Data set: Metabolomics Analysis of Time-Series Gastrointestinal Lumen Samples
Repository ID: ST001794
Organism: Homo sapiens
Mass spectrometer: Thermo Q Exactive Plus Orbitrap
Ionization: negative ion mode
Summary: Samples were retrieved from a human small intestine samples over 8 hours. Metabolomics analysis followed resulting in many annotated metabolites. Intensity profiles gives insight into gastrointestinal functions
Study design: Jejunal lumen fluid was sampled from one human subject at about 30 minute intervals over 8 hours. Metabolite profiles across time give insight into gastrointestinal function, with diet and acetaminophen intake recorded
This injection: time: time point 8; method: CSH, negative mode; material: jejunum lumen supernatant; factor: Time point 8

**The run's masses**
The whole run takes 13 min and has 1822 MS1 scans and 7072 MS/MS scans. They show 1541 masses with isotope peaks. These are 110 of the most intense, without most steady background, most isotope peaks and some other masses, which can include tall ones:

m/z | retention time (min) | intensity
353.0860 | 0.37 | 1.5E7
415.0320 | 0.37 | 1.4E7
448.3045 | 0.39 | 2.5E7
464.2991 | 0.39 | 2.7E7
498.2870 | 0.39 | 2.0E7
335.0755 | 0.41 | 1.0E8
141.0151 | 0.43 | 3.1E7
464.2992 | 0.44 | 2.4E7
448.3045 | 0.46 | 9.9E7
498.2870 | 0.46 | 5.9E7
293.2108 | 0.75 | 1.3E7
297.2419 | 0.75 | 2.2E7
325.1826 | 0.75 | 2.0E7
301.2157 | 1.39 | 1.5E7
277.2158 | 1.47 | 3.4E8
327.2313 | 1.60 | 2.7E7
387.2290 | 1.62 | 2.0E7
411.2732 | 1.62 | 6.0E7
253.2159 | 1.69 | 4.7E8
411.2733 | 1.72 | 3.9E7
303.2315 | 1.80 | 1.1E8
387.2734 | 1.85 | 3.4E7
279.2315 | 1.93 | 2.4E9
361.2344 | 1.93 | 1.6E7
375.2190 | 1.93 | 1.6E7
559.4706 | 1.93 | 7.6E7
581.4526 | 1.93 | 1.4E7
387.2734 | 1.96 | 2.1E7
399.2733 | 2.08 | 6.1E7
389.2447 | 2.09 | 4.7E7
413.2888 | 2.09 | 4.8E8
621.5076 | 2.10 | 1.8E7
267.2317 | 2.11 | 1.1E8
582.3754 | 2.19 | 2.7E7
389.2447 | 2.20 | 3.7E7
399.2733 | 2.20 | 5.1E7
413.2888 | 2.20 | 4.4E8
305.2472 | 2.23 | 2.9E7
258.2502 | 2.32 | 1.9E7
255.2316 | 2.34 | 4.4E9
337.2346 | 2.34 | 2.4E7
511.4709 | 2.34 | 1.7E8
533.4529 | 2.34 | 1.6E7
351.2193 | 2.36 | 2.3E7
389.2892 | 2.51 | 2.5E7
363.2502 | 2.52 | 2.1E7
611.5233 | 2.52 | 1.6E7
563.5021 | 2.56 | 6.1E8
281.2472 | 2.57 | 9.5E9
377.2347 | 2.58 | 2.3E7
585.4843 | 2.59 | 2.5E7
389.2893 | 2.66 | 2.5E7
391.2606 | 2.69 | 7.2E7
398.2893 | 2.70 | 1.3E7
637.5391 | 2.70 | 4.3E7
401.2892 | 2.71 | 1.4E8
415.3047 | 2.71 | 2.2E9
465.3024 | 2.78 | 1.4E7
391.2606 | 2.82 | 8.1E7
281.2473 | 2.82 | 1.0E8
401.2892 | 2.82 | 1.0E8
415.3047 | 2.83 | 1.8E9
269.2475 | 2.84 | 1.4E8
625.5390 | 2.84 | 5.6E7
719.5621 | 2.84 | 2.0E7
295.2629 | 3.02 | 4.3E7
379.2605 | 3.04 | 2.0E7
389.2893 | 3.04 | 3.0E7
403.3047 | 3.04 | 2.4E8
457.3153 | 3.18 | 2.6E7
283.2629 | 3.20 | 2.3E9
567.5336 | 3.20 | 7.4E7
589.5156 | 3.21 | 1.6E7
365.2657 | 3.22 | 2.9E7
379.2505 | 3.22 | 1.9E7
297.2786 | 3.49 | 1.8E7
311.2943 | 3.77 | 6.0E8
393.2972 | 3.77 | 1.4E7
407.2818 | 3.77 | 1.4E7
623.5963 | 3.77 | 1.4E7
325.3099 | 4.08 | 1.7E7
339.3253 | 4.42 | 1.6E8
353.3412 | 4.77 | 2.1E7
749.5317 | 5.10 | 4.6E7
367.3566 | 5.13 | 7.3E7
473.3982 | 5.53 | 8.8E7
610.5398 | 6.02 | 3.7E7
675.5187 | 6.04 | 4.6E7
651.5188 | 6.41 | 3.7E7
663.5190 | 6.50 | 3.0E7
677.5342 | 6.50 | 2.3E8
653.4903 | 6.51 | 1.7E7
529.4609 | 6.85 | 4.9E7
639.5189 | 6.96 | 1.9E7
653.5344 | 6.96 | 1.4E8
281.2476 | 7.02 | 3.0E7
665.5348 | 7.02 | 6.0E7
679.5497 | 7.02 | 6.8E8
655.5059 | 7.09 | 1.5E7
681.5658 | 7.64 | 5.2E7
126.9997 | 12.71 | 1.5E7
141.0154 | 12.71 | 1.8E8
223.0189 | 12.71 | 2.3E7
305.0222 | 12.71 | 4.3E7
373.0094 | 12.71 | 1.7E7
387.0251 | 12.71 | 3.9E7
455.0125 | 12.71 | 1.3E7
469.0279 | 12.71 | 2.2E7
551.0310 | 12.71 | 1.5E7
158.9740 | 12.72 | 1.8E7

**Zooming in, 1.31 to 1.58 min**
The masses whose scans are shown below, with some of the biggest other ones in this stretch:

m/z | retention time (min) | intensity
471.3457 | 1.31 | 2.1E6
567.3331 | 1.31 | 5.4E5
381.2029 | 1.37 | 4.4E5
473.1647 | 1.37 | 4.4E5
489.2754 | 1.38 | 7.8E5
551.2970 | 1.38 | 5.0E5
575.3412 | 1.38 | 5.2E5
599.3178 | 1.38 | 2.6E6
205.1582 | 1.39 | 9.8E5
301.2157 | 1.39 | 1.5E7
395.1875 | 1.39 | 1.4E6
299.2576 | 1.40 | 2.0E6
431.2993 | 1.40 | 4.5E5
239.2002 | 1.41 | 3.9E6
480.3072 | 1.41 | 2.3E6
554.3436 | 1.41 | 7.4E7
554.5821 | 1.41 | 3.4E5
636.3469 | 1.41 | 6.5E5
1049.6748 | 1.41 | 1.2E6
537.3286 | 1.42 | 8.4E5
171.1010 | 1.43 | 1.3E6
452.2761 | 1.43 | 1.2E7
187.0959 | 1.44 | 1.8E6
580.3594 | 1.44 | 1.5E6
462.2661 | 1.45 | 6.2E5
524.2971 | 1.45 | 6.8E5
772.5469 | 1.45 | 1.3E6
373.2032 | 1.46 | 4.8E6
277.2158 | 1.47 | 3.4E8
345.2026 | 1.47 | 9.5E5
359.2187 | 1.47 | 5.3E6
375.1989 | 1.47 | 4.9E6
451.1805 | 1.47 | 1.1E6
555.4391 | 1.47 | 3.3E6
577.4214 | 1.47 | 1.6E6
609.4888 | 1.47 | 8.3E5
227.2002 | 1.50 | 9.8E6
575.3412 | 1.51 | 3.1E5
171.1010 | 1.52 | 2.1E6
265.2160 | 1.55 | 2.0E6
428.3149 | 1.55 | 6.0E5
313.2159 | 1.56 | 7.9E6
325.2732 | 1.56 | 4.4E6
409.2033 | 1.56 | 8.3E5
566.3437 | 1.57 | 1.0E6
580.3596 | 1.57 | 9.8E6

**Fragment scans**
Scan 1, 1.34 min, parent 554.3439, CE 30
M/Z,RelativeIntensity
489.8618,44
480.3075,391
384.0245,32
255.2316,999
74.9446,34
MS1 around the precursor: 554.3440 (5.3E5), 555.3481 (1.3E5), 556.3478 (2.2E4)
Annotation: Ion formula C26H53NO9P-; adduct and structure open.
Peak assignments:
255.2316 C16H31O2-
480.3075 C23H47NO7P-

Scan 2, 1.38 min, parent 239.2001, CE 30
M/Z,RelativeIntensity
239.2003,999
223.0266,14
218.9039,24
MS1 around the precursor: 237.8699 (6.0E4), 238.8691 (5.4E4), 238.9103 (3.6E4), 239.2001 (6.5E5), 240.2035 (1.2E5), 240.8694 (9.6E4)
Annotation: Ion formula probably C15H27O2-. This scan alone may not settle the call.

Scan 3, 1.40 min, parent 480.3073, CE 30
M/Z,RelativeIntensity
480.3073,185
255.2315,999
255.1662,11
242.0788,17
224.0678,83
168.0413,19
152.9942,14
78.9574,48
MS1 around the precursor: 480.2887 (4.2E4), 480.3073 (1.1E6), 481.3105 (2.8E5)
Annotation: Appears at about the same time as scan 1, which has this ion among its fragments, so it may be a piece formed before the scan. Going by this scan only: Ion formula C23H47NO7P-; adduct and structure open. Class: Glycerophospholipids.
Peak assignments:
78.9574 O3P-
224.0678 C7H15NO5P-
255.2315 C16H31O2-
480.3073 precursor

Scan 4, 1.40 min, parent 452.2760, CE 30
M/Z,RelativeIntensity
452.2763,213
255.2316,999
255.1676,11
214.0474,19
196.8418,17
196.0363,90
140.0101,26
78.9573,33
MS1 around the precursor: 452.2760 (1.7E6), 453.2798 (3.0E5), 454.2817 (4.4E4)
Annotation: Level 3: LPE 16:0 | C21H44NO7P | [M-H]-.
Peak assignments:
196.0363 C5H11NO5P-
255.2316 C16H31O2-
452.2763 precursor

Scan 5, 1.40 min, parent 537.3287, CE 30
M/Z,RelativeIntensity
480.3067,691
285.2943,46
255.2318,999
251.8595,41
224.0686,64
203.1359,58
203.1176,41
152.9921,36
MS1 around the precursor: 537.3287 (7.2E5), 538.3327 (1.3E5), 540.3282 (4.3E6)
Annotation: Likely formula C25H51N2O8P ([M-H]-, ion C25H50N2O8P-). Class: Glycerophospholipids.
Structure candidates for C25H51N2O8P [M-H]-, most likely first:
CCCCCCCCCCCCCCCC(=O)OCC(COP(=O)(O)OCCN(C)C)OC(=O)NC (in silico): 0.15
not listed: 0.85
Peak assignments:
203.1176 C12H15N2O-
255.2318 C16H31O2-
480.3067 C23H47NO7P-

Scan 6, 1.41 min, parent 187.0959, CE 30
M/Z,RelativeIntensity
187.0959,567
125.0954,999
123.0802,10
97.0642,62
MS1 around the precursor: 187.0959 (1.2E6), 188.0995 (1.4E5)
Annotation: [M-H]- of C9H16O4; best candidate, uncertain: Azelaic acid, O=C(O)CCCCCCCC(=O)O. Class: Fatty Acyls.
Structure candidates for C9H16O4 [M-H]-, most likely first:
Azelaic acid, O=C(O)CCCCCCCC(=O)O: 0.57
not listed: 0.43
Peak assignments:
97.0642 C6H9O-
125.0954 C8H13O-
187.0959 precursor

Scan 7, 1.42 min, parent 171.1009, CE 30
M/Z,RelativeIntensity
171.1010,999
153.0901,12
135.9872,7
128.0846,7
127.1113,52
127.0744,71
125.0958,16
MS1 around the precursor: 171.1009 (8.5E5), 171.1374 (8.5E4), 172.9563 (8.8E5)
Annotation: Ion formula probably C9H15O3-.
Peak assignments:
125.0958 C8H13O-
127.0744 C7H11O2-
127.1113 C8H15O-
153.0901 C9H13O2-
171.1010 precursor

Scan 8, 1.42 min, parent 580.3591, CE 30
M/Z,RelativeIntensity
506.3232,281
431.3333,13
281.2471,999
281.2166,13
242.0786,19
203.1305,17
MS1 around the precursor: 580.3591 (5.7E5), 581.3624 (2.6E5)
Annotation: Tentatively the lipid LPC 18:1 (C26H52NO7P, [M+CH3COO]-).
Peak assignments:
281.2471 C18H33O2-
506.3232 C25H49NO7P-

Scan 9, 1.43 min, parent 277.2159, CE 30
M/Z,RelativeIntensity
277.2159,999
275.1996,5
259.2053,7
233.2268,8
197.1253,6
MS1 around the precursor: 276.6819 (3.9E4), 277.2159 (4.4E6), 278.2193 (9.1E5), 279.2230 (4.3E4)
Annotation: Likely formula C18H30O2 ([M-H]-, ion C18H29O2-). Class: Fatty Acyls.
Peak assignments:
233.2268 C17H29-
259.2053 C18H27O-
277.2159 precursor

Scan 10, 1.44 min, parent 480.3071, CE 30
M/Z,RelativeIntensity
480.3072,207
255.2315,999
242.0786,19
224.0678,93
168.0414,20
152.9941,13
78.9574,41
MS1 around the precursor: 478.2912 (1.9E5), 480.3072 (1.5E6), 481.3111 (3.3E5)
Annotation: Comes out with scan 1, whose fragments include this mass, so it may be a piece formed before the scan. Without that clue: Likely formula C23H48NO7P ([M-H]-, ion C23H47NO7P-). Class: Glycerophospholipids.
Peak assignments:
78.9574 O3P-
224.0678 C7H15NO5P-
255.2315 C16H31O2-
480.3072 precursor

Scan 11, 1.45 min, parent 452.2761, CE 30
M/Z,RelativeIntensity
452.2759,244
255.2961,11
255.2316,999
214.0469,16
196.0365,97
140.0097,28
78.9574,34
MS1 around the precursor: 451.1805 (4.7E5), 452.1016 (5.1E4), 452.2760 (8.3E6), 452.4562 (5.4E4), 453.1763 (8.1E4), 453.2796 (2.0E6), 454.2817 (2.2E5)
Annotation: LPE 16:0, C21H44NO7P, [M-H]-; lysophosphatidylethanolamine by its class-specific fragments.
Peak assignments:
196.0365 C5H11NO5P-
255.2316 C16H31O2-
452.2759 precursor

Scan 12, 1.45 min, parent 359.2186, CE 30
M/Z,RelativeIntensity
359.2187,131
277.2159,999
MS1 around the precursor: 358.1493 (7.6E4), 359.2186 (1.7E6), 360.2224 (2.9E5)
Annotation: Elutes with scan 9, and together they fit one molecule, C18H30O2, as [M-H]- there and [M-H+CH3COONa]- here. Going by this scan only: Ion formula probably C22H31O4-. This ion alone may not settle the call.
Peak assignments:
277.2159 C18H29O2-
359.2187 precursor

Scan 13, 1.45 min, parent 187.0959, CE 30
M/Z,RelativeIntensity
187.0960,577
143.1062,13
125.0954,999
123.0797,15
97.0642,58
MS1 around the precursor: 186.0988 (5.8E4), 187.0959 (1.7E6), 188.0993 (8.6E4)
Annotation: [M-H]- of C9H16O4; best candidate, uncertain: Azelaic acid, O=C(O)CCCCCCCC(=O)O. Class: Fatty Acyls.
Structure candidates for C9H16O4 [M-H]-, most likely first:
Azelaic acid, O=C(O)CCCCCCCC(=O)O: 0.57
not listed: 0.43
Peak assignments:
97.0642 C6H9O-
125.0954 C8H13O-
187.0960 precursor

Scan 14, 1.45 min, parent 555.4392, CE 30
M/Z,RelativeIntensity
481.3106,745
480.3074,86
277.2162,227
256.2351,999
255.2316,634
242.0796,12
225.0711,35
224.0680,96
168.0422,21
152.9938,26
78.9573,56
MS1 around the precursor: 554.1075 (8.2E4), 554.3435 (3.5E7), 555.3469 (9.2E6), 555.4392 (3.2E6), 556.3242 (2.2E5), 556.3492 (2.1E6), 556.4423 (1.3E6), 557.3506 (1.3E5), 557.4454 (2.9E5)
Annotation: Comes out with scan 9, and together they fit one molecule, C18H30O2, as [M-H]- there and [2M-H]- here. So this ion is probably C36H59O4-.

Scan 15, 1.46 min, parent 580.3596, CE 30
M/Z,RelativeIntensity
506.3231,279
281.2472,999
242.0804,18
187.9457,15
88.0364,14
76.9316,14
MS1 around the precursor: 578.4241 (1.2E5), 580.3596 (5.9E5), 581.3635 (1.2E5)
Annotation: Tentatively the lipid LPC 18:1 (C26H52NO7P, [M+CH3COO]-).
Peak assignments:
281.2472 C18H33O2-
506.3231 C25H49NO7P-

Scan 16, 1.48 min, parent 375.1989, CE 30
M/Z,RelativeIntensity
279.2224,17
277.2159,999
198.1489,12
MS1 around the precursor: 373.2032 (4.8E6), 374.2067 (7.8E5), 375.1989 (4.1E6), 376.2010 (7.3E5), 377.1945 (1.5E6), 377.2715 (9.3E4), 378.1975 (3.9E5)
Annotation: Ion formula probably C18H31O8-. This ion alone may not settle the call. Much of the strong signal is not assigned to this ion.

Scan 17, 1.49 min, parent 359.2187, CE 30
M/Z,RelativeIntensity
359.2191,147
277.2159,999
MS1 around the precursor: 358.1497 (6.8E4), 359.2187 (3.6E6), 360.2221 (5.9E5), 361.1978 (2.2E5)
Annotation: Elutes with scan 9, and the two masses fit one molecule, C18H30O2, as [M-H]- there and [M-H+CH3COONa]- here. Without that clue: Ion formula probably C22H31O4-. This ion alone may not settle the call.
Peak assignments:
277.2159 C18H29O2-
359.2191 precursor

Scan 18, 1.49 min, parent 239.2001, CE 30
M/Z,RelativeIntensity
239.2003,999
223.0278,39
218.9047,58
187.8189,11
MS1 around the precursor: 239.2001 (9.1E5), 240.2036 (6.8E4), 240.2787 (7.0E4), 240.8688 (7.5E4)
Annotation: Ion formula probably C15H27O2-. This scan alone may not settle the call.

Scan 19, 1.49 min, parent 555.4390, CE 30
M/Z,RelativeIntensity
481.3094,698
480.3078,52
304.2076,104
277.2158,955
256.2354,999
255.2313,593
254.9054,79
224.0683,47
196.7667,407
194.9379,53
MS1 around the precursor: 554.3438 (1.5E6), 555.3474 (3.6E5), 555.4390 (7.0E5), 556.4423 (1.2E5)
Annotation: Comes out with scan 9, and together they fit one molecule, C18H30O2, as [M-H]- there and [2M-H]- here. That would make the ion C36H59O4-.

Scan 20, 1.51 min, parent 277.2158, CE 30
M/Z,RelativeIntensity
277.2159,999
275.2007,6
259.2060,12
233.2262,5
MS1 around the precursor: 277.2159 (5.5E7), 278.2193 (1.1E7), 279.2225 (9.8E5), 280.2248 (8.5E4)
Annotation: Ion formula C18H29O2-; adduct and structure open.
Peak assignments:
233.2262 C17H29-
259.2060 C18H27O-
277.2159 precursor

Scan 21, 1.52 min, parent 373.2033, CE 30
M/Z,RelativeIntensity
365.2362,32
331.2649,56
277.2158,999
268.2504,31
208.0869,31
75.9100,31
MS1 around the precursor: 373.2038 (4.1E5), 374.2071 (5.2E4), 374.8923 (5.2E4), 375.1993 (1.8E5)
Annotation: Formula candidates: C22H29O5- 0.19. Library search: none.

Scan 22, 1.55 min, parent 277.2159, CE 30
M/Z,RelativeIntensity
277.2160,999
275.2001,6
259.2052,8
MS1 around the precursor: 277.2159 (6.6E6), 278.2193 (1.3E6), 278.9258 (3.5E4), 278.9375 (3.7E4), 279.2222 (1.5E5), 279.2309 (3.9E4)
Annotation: Likely formula C18H30O2 ([M-H]-, ion C18H29O2-). This scan alone may not settle the call.
Peak assignments:
259.2052 C18H27O-
277.2160 precursor

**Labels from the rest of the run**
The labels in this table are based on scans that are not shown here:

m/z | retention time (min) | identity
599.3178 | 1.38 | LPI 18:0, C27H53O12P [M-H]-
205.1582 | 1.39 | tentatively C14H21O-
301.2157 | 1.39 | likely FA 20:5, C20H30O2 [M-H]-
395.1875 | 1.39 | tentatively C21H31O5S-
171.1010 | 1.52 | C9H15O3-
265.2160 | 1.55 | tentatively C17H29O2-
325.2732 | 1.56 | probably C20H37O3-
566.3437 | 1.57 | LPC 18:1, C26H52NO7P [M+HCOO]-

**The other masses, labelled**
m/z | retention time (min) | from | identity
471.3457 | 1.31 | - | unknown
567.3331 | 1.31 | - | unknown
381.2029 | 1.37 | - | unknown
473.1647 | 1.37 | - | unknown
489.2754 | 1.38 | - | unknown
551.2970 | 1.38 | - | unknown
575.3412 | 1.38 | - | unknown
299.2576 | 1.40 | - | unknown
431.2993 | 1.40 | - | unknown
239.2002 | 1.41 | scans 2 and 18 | tentatively C15H27O2-
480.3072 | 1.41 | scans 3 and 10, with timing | C23H47NO7P-, probably an in-source fragment of the molecule that gives 554.3436 (C26H53NO9P-)
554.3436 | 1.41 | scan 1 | C26H53NO9P-
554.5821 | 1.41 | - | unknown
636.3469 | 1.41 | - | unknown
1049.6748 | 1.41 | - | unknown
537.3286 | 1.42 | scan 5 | probably C25H51N2O8P [M-H]-
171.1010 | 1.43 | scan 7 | tentatively C9H15O3-
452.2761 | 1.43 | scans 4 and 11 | LPE 16:0, C21H44NO7P [M-H]-
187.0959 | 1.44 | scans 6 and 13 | tentatively Azelaic acid, C9H16O4 [M-H]-
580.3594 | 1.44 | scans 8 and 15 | tentatively LPC 18:1, C26H52NO7P [M+CH3COO]-
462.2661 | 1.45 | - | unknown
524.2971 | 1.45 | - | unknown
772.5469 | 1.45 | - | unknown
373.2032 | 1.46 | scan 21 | unknown
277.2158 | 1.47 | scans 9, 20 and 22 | probably C18H30O2 [M-H]-
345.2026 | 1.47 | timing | probably [M-H+HCOONa]- of the molecule that gives 277.2158 (C18H30O2)
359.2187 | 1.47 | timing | probably [M-H+CH3COONa]- of the molecule that gives 277.2158 (C18H30O2)
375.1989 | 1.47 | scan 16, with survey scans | probably an isotope peak of 373.2032, and not the ion that its scan alone suggests
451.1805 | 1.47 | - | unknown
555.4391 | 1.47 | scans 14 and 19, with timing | probably [2M-H]- of the molecule that gives 277.2158 (C18H30O2)
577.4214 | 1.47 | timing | probably [2M+Na-2H]- of the molecule that gives 277.2158 (C18H30O2)
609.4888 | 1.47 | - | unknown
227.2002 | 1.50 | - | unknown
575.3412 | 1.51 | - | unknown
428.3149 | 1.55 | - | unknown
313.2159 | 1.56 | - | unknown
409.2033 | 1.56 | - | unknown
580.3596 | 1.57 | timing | probably [M+CH3COO]- of the molecule that gives 566.3437 (LPC 18:1)

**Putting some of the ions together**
- At 1.47 min, 5 masses probably come from one molecule, C18H30O2: 277.2158 [M-H]-, 345.2026 [M-H+HCOONa]-, 359.2187 [M-H+CH3COONa]-, 555.4391 [2M-H]- and 577.4214 [2M+Na-2H]-.
- At 1.57 min, 2 masses probably come from one molecule, LPC 18:1 (C26H52NO7P): 566.3437 [M+HCOO]- and 580.3596 [M+CH3COO]-.